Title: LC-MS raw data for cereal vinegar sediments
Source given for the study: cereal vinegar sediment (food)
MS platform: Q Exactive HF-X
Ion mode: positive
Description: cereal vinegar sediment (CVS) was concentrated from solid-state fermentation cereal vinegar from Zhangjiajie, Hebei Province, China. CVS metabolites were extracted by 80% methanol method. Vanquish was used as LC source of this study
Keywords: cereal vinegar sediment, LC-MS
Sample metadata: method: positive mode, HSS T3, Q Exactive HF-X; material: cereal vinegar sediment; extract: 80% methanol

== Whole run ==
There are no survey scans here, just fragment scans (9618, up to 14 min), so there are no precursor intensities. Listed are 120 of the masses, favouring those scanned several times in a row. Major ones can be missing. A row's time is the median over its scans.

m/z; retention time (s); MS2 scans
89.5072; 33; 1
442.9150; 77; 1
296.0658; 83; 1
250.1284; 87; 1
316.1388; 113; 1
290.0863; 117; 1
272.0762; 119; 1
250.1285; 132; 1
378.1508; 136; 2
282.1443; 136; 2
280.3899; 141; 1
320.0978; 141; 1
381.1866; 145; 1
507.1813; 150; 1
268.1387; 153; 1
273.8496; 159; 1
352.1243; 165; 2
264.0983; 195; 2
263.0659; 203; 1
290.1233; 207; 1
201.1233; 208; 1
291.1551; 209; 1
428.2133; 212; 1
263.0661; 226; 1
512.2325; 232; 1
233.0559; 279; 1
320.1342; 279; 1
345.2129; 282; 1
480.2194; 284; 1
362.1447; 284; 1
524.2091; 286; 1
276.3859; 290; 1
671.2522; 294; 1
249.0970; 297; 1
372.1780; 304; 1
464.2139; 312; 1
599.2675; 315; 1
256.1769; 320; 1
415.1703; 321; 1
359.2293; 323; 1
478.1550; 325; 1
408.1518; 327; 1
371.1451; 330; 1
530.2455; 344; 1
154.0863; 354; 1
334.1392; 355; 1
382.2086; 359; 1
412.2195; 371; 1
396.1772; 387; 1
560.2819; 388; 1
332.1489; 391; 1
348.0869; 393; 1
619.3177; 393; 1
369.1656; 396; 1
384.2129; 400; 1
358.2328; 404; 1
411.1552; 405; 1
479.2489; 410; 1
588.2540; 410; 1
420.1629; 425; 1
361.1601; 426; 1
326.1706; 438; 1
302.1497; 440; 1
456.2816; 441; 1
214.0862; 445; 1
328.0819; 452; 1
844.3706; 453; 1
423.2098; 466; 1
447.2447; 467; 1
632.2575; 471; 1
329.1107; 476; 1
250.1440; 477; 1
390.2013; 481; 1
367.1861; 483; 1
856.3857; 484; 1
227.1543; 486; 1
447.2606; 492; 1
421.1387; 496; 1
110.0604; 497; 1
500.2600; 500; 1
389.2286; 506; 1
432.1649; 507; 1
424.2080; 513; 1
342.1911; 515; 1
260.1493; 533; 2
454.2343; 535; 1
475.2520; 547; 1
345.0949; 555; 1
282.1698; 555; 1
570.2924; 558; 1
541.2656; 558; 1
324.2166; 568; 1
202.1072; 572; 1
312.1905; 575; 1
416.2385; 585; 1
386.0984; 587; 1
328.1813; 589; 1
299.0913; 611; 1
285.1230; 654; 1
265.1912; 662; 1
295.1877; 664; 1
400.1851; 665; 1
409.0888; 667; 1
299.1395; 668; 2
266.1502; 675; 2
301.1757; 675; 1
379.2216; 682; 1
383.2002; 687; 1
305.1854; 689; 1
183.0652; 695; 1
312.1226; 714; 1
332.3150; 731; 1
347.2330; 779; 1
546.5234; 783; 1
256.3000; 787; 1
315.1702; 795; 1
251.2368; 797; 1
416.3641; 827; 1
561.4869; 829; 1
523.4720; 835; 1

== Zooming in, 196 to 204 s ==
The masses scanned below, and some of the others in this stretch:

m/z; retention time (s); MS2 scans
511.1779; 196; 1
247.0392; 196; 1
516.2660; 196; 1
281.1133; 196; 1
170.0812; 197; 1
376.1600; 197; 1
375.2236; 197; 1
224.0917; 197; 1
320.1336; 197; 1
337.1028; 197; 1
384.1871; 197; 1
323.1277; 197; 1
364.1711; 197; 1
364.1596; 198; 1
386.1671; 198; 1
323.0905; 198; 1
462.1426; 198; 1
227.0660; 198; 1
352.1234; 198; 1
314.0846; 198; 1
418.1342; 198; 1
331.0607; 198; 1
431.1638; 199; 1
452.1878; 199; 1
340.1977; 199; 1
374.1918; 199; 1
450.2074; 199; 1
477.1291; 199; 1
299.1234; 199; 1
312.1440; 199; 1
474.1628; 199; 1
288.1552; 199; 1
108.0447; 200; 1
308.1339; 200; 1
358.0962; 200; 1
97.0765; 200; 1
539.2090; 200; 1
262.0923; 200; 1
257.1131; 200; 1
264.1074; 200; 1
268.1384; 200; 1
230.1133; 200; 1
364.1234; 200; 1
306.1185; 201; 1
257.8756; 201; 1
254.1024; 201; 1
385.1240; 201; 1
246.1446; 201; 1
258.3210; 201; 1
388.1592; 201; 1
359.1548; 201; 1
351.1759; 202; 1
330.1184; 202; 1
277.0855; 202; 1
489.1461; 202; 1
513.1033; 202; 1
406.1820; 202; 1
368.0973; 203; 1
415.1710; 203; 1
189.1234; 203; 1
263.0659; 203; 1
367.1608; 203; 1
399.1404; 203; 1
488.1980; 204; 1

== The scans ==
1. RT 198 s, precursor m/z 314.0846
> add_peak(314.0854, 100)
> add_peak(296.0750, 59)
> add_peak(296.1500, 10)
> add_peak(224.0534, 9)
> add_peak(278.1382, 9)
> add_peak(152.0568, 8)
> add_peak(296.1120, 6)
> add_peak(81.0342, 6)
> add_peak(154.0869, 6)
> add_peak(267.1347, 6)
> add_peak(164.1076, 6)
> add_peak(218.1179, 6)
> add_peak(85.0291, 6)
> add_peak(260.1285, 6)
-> Best ion formula, uncertain: C11H17NNaO8+. This ion alone may not settle the call. (p = 0.86).
Peaks:
  m/z 314.0854 precursor
  m/z 296.0750 C11H15NNaO7+ (H2O lost)
  m/z 224.0534 C8H11NNaO5+ (C3H6O3 lost)
  m/z 154.0869 C8H12NO2+
  m/z 152.0568 C4H10NO5+
  m/z 85.0291 C4H5O2+
  m/z 81.0342 C5H5O+

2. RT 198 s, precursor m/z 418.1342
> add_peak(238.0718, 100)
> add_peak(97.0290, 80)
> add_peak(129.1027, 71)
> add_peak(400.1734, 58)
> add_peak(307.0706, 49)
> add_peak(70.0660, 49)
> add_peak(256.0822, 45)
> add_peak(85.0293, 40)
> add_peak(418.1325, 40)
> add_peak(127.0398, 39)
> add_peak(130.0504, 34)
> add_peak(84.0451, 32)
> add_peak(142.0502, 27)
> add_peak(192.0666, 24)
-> Best ion formula, uncertain: C17H24NO11+. This ion alone may not settle the call. (p = 0.59).
Peaks:
  m/z 418.1325 precursor
  m/z 307.0706 C14H13NO7+•
  m/z 256.0822 C11H14NO6+
  m/z 238.0718 C11H12NO5+
  m/z 192.0666 C10H10NO3+
  m/z 142.0502 C6H8NO3+
  m/z 130.0504 C5H8NO3+
  m/z 127.0398 C6H7O3+
  m/z 97.0290 C5H5O2+
  m/z 85.0293 C4H5O2+
  m/z 84.0451 C4H6NO+
  m/z 70.0660 C4H8N+

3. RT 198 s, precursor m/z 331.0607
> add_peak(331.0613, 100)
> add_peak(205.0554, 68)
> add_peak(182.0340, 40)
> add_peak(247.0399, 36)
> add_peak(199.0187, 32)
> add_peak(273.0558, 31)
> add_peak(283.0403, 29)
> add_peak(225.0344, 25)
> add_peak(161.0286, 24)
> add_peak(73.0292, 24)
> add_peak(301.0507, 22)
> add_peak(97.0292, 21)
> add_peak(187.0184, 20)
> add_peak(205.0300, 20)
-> Probably not a sample metabolite as such: calcium adduct ion, CaC14H15N2O5+. (p = 0.56)

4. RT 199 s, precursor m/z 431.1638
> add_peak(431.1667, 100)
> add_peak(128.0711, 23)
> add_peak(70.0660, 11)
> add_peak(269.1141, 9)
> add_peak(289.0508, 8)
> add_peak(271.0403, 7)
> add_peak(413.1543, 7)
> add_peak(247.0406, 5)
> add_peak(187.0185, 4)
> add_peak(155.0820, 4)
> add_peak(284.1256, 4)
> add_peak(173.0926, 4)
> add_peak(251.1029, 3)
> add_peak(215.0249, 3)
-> Neutral losses: H2O to 413.1543, C6H12O6 to 251.1029. Small ions: 173.0926 C7H13N2O3+, 155.0820 C7H11N2O2+, 128.0711 C6H10NO2+, 70.0660 C4H8N+.

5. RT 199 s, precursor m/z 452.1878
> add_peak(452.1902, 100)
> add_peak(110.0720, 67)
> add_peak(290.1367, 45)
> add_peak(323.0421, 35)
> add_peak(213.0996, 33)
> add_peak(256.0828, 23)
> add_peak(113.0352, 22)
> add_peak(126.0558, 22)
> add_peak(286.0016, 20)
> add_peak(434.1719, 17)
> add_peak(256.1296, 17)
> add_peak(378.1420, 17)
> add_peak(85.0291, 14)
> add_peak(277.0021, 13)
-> Neutral losses: C6H10O5 to 290.1367. Small ions: 126.0558 C6H8NO2+, 113.0352 C4H5N2O2+, 110.0720 C5H8N3+, 85.0291 C4H5O2+.

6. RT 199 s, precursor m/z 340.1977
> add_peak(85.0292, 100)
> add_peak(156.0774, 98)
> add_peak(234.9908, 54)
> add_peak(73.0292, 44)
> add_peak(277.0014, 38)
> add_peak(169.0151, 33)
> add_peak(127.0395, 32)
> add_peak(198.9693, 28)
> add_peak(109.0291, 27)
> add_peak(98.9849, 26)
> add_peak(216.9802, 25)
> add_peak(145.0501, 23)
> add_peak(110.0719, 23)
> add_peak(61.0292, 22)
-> Small ions: 156.0774 C6H10N3O2+, 127.0395 C6H7O3+, 110.0719 C5H8N3+, 109.0291 C6H5O2+, 85.0292 C4H5O2+, 73.0292 C3H5O2+, 61.0292 C2H5O2+.

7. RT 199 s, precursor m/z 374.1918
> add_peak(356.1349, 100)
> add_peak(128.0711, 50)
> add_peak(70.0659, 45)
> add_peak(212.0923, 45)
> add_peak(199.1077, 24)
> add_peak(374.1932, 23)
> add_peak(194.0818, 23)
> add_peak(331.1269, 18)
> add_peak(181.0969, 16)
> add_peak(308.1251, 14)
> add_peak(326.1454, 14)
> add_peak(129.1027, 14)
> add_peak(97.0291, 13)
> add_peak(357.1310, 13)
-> Small ions: 129.1027 C6H13N2O+, 128.0711 C6H10NO2+, 97.0291 C5H5O2+, 70.0659 C4H8N+.

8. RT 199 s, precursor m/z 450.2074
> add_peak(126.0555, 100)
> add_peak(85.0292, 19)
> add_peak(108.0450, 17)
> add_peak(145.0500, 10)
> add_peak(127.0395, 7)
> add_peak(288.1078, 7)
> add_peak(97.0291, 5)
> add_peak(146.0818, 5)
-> Best ion formula, uncertain: C18H32N3O10+. This ion alone may not settle the call. (p = 0.89).
Peaks:
  m/z 146.0818 C6H12NO3+
  m/z 145.0500 C6H9O4+
  m/z 127.0395 C6H7O3+
  m/z 126.0555 C6H8NO2+
  m/z 108.0450 C6H6NO+
  m/z 97.0291 C5H5O2+
  m/z 85.0292 C4H5O2+

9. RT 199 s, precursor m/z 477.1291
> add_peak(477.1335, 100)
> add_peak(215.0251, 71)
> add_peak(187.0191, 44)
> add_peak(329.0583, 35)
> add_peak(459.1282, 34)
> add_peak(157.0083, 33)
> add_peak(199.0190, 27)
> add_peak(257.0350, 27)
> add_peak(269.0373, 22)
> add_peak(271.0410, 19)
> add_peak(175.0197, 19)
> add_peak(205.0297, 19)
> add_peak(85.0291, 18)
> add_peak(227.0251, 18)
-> Small ions: 85.0291 C4H5O2+.

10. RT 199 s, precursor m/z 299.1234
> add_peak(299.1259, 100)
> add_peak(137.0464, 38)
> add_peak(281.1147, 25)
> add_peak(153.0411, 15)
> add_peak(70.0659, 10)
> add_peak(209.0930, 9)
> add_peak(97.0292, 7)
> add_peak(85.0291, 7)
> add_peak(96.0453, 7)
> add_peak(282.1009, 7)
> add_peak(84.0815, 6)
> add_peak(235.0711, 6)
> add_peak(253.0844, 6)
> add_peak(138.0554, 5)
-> Neutral losses: H2O to 281.1147, C8H13NO5 to 96.0453. Small ions: 138.0554 C7H8NO2+, 137.0464 C5H5N4O+, 97.0292 C5H5O2+, 96.0453 C5H6NO+, 85.0291 C4H5O2+, 84.0815 C5H10N+, 70.0659 C4H8N+.

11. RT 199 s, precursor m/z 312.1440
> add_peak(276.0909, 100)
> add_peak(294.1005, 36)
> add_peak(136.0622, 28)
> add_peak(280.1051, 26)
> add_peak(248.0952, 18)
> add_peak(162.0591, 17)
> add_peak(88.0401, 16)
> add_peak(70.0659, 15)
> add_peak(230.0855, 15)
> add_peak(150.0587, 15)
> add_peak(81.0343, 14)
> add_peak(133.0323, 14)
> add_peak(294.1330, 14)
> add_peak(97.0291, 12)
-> Small ions: 136.0622 C5H6N5+, 97.0291 C5H5O2+, 88.0401 C3H6NO2+, 81.0343 C5H5O+, 70.0659 C4H8N+.

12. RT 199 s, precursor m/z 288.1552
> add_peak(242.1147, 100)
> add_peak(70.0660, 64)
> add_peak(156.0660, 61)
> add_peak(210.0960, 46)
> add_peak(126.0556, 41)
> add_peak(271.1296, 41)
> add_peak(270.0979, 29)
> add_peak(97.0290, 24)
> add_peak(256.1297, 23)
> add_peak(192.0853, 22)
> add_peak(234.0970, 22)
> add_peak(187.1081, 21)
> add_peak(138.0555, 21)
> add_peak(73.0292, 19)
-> Ion C12H22N3O5+, likely [M+H]+ of C12H21N3O5; structure open. (p = 0.98).
Peaks:
  m/z 271.1296 C12H19N2O5+ (NH3 lost)
  m/z 256.1297 C11H18N3O4+ (CH4O lost)
  m/z 242.1147 C10H16N3O4+ (C2H6O lost)
  m/z 187.1081 C8H15N2O3+
  m/z 156.0660 C7H10NO3+
  m/z 138.0555 C7H8NO2+
  m/z 126.0556 C6H8NO2+
  m/z 97.0290 C5H5O2+
  m/z 73.0292 C3H5O2+
  m/z 70.0660 C4H8N+

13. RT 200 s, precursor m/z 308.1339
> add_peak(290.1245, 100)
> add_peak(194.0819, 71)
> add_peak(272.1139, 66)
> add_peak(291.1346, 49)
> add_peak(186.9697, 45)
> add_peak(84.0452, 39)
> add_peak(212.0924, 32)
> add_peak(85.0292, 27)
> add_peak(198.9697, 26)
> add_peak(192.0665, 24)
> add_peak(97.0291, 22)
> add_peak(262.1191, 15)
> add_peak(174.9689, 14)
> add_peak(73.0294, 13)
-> Ion C12H22NO8+, likely [M+H]+ of C12H21NO8; structure open. (p = 0.90).
Peaks:
  m/z 290.1245 C12H20NO7+ (H2O lost)
  m/z 272.1139 C12H18NO6+ (2 H2O lost)
  m/z 212.0924 C10H14NO4+
  m/z 194.0819 C10H12NO3+
  m/z 192.0665 C10H10NO3+
  m/z 97.0291 C5H5O2+
  m/z 85.0292 C4H5O2+
  m/z 84.0452 C4H6NO+
  m/z 73.0294 C3H5O2+

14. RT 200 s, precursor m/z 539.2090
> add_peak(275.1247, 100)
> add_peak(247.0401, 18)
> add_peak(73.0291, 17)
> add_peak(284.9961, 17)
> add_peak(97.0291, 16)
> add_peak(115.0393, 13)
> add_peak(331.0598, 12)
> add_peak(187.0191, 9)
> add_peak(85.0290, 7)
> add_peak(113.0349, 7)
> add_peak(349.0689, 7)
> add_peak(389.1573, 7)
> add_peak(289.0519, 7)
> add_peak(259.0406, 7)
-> Small ions: 115.0393 C5H7O3+, 113.0349 C4H5N2O2+, 97.0291 C5H5O2+, 85.0290 C4H5O2+, 73.0291 C3H5O2+.

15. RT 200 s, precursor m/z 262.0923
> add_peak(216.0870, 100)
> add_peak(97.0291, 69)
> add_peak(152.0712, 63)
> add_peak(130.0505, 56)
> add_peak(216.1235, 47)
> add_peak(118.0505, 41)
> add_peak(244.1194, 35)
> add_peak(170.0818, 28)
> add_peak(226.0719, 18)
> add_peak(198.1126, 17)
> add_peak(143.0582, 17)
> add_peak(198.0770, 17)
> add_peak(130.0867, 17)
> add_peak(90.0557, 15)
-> Composition C10H16NO7+; not identified further. (p = 1.00).
Peaks:
  m/z 226.0719 C10H12NO5+ (2 H2O lost)
  m/z 216.0870 C9H14NO5+ (CH2O2 lost)
  m/z 198.0770 C9H12NO4+ (CH2O2 + H2O lost)
  m/z 170.0818 C8H12NO3+ (C2H4O4 lost)
  m/z 152.0712 C8H10NO2+
  m/z 130.0867 C6H12NO2+
  m/z 130.0505 C5H8NO3+
  m/z 118.0505 C4H8NO3+
  m/z 97.0291 C5H5O2+
  m/z 90.0557 C3H8NO2+

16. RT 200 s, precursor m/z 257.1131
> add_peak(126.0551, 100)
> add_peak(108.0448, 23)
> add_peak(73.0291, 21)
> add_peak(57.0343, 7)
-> Composition C11H17N2O5+; not identified further. (p = 0.99).
Peaks:
  m/z 126.0551 C6H8NO2+
  m/z 108.0448 C6H6NO+
  m/z 73.0291 C3H5O2+
  m/z 57.0343 C3H5O+

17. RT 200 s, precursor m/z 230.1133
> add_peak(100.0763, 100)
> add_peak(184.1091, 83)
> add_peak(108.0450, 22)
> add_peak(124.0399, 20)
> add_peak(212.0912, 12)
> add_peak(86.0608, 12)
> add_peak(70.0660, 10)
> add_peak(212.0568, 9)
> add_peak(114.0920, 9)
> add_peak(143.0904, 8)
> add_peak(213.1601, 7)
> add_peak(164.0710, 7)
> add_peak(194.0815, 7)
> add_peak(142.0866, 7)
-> Composition C9H16N3O4+; not identified further. (p = 0.96).
Peaks:
  m/z 184.1091 C8H14N3O2+ (CH2O2 lost)
  m/z 142.0866 C7H12NO2+ (C2H4N2O2 lost)
  m/z 124.0399 C6H6NO2+
  m/z 114.0920 C6H12NO+
  m/z 108.0450 C6H6NO+
  m/z 100.0763 C5H10NO+
  m/z 86.0608 C4H8NO+
  m/z 70.0660 C4H8N+

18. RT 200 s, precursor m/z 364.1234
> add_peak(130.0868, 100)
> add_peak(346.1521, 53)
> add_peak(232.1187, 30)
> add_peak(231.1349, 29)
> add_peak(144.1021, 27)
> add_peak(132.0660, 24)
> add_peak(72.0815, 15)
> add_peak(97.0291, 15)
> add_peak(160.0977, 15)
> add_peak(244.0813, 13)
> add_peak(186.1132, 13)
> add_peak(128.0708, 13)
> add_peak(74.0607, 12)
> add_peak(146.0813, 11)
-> Small ions: 160.0977 C7H14NO3+, 146.0813 C6H12NO3+, 132.0660 C5H10NO3+, 130.0868 C6H12NO2+, 97.0291 C5H5O2+, 74.0607 C3H8NO+, 72.0815 C4H10N+.

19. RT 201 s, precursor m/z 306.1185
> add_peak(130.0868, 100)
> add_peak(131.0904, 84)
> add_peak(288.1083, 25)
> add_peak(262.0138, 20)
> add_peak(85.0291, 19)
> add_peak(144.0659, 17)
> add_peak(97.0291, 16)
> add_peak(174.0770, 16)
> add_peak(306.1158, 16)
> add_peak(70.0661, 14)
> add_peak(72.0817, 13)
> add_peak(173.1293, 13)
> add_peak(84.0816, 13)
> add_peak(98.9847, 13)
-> Ion C12H20NO8+, likely [M+H]+ of C12H19NO8; structure open. (p = 0.84).
Peaks:
  m/z 288.1083 C12H18NO7+ (H2O lost)
  m/z 174.0770 C7H12NO4+
  m/z 144.0659 C6H10NO3+
  m/z 130.0868 C6H12NO2+
  m/z 97.0291 C5H5O2+
  m/z 85.0291 C4H5O2+
  m/z 84.0816 C5H10N+
  m/z 72.0817 C4H10N+
  m/z 70.0661 C4H8N+

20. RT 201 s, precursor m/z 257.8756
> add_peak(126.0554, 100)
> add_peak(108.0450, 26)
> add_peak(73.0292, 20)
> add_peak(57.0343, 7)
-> Small ions: 57.0343 C3H5O+.

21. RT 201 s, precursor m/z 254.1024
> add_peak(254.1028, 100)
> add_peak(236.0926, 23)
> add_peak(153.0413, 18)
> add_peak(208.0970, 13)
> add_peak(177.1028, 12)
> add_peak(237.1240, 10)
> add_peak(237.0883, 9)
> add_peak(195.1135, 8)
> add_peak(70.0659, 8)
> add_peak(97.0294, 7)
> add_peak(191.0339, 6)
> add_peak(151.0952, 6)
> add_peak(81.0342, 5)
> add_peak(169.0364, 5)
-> Best ion formula, uncertain: C12H16NO5+. (p = 0.72).
Peaks:
  m/z 254.1028 precursor
  m/z 236.0926 C12H14NO4+ (H2O lost)
  m/z 208.0970 C11H14NO3+ (CH2O2 lost)
  m/z 191.0339 C10H7O4+
  m/z 97.0294 C5H5O2+
  m/z 81.0342 C5H5O+
  m/z 70.0659 C4H8N+

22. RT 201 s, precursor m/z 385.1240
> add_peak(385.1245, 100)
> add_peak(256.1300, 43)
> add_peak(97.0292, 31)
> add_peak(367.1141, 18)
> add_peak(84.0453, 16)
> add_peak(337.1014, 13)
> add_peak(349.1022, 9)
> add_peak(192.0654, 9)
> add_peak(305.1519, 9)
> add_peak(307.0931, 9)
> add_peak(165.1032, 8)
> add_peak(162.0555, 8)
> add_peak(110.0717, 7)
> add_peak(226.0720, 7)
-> Small ions: 165.1032 C9H13N2O+, 110.0717 C5H8N3+, 97.0292 C5H5O2+, 84.0453 C4H6NO+.

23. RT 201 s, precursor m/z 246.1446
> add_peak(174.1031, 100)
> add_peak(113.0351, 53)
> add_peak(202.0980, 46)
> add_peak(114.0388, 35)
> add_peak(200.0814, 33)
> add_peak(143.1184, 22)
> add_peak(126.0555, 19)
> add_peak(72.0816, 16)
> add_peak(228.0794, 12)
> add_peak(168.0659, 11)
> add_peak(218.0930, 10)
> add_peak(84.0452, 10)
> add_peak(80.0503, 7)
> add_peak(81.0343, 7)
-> Ion C10H20N3O4+, likely [M+H]+ of C10H19N3O4; structure open. A better scan would help confirm this. (p = 0.85).
Peaks:
  m/z 174.1031 C10H12N3+
  m/z 168.0659 C8H10NO3+
  m/z 143.1184 C7H15N2O+
  m/z 126.0555 C6H8NO2+
  m/z 113.0351 C4H5N2O2+
  m/z 84.0452 C4H6NO+
  m/z 81.0343 C5H5O+
  m/z 80.0503 C5H6N+
  m/z 72.0816 C4H10N+

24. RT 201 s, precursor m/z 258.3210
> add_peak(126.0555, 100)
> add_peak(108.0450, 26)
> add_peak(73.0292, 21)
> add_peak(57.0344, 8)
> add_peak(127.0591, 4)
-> Small ions: 57.0344 C3H5O+.

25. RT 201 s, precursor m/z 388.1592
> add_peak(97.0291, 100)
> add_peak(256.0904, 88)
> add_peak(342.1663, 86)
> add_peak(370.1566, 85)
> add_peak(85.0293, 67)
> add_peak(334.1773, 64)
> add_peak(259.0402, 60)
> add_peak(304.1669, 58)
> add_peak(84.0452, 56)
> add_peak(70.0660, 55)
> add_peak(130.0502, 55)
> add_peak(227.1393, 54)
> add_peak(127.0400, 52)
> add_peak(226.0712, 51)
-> Small ions: 130.0502 C5H8NO3+, 127.0400 C6H7O3+, 97.0291 C5H5O2+, 85.0293 C4H5O2+, 84.0452 C4H6NO+, 70.0660 C4H8N+.

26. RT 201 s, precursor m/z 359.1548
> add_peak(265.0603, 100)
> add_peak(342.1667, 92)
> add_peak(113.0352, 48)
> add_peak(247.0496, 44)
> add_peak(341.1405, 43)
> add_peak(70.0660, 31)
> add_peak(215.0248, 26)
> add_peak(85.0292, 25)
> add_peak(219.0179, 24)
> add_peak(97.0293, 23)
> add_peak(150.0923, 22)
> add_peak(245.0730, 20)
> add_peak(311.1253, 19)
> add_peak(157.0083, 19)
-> Small ions: 150.0923 C9H12NO+, 113.0352 C4H5N2O2+, 97.0293 C5H5O2+, 85.0292 C4H5O2+, 70.0660 C4H8N+.

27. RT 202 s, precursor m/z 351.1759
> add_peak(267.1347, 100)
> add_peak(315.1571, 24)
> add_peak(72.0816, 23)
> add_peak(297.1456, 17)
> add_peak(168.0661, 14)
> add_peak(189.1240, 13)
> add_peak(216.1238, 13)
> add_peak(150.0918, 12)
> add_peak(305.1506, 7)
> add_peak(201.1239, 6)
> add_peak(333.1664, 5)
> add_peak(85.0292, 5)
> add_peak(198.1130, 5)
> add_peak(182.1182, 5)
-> Ion C14H27N2O8+, likely [M+H]+ of C14H26N2O8; structure open. (p = 0.97).
Peaks:
  m/z 333.1664 C14H25N2O7+ (H2O lost)
  m/z 315.1571 C14H23N2O6+ (2 H2O lost)
  m/z 297.1456 C14H21N2O5+ (3 H2O lost)
  m/z 267.1347 C13H19N2O4+
  m/z 216.1238 C10H18NO4+
  m/z 201.1239 C9H17N2O3+
  m/z 198.1130 C10H16NO3+
  m/z 189.1240 C8H17N2O3+
  m/z 182.1182 C10H16NO2+
  m/z 168.0661 C8H10NO3+
  m/z 150.0918 C9H12NO+
  m/z 85.0292 C4H5O2+
  m/z 72.0816 C4H10N+

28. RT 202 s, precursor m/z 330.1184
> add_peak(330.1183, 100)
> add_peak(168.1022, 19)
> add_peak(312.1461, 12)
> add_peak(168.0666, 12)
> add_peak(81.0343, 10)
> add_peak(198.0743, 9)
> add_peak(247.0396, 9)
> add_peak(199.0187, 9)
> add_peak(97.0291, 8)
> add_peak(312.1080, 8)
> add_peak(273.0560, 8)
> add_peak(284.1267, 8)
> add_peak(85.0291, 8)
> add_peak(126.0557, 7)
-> Best ion formula, uncertain: C14H20NO8+. (p = 0.51).
Peaks:
  m/z 330.1183 precursor
  m/z 312.1080 C14H18NO7+ (H2O lost)
  m/z 168.1022 C9H14NO2+
  m/z 168.0666 C8H10NO3+
  m/z 126.0557 C6H8NO2+
  m/z 97.0291 C5H5O2+
  m/z 85.0291 C4H5O2+
  m/z 81.0343 C5H5O+

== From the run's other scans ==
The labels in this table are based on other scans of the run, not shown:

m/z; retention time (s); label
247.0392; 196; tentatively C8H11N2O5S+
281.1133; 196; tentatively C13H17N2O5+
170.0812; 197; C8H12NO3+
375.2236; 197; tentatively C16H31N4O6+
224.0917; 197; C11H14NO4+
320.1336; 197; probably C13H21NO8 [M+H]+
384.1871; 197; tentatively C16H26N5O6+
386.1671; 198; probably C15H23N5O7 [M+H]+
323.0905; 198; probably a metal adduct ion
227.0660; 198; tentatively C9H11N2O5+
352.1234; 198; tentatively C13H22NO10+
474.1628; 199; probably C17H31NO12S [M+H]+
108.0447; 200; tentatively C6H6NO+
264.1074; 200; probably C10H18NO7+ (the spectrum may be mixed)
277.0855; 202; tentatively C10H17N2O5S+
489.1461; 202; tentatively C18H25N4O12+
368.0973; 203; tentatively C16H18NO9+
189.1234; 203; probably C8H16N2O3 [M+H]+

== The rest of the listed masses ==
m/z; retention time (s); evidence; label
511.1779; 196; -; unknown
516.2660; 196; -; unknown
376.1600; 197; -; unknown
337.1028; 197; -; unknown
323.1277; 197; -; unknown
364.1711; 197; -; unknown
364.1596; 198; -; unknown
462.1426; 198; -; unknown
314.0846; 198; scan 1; tentatively C11H17NNaO8+
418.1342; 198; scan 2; tentatively C17H24NO11+
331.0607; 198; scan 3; probably a calcium adduct ion
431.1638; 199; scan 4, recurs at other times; unknown (perhaps background, or a peak's tail)
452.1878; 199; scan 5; unknown
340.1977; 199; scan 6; unknown
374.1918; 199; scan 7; unknown
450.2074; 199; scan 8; tentatively C18H32N3O10+
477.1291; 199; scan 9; unknown
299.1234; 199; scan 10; unknown
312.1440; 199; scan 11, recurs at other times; unknown (perhaps background, or a peak's tail)
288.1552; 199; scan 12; probably C12H21N3O5 [M+H]+
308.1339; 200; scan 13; probably C12H21NO8 [M+H]+
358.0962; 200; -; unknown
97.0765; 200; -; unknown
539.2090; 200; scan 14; unknown
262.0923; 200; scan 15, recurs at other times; C10H16NO7+ (perhaps background, or a peak's tail)
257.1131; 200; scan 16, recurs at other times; C11H17N2O5+ (perhaps background, or a peak's tail)
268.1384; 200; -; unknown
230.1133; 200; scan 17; C9H16N3O4+
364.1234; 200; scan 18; unknown
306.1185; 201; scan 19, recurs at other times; probably C12H19NO8 [M+H]+ (perhaps background, or a peak's tail)
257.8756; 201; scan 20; unknown
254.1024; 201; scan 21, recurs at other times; tentatively C12H16NO5+ (perhaps background, or a peak's tail)
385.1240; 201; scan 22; unknown
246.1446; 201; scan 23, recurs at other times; probably C10H19N3O4 [M+H]+ (perhaps background, or a peak's tail)
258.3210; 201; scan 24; unknown
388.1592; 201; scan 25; unknown
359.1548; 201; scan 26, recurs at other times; unknown (perhaps background, or a peak's tail)
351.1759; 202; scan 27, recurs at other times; probably C14H26N2O8 [M+H]+ (perhaps background, or a peak's tail)
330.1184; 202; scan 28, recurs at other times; tentatively C14H20NO8+ (perhaps background, or a peak's tail)
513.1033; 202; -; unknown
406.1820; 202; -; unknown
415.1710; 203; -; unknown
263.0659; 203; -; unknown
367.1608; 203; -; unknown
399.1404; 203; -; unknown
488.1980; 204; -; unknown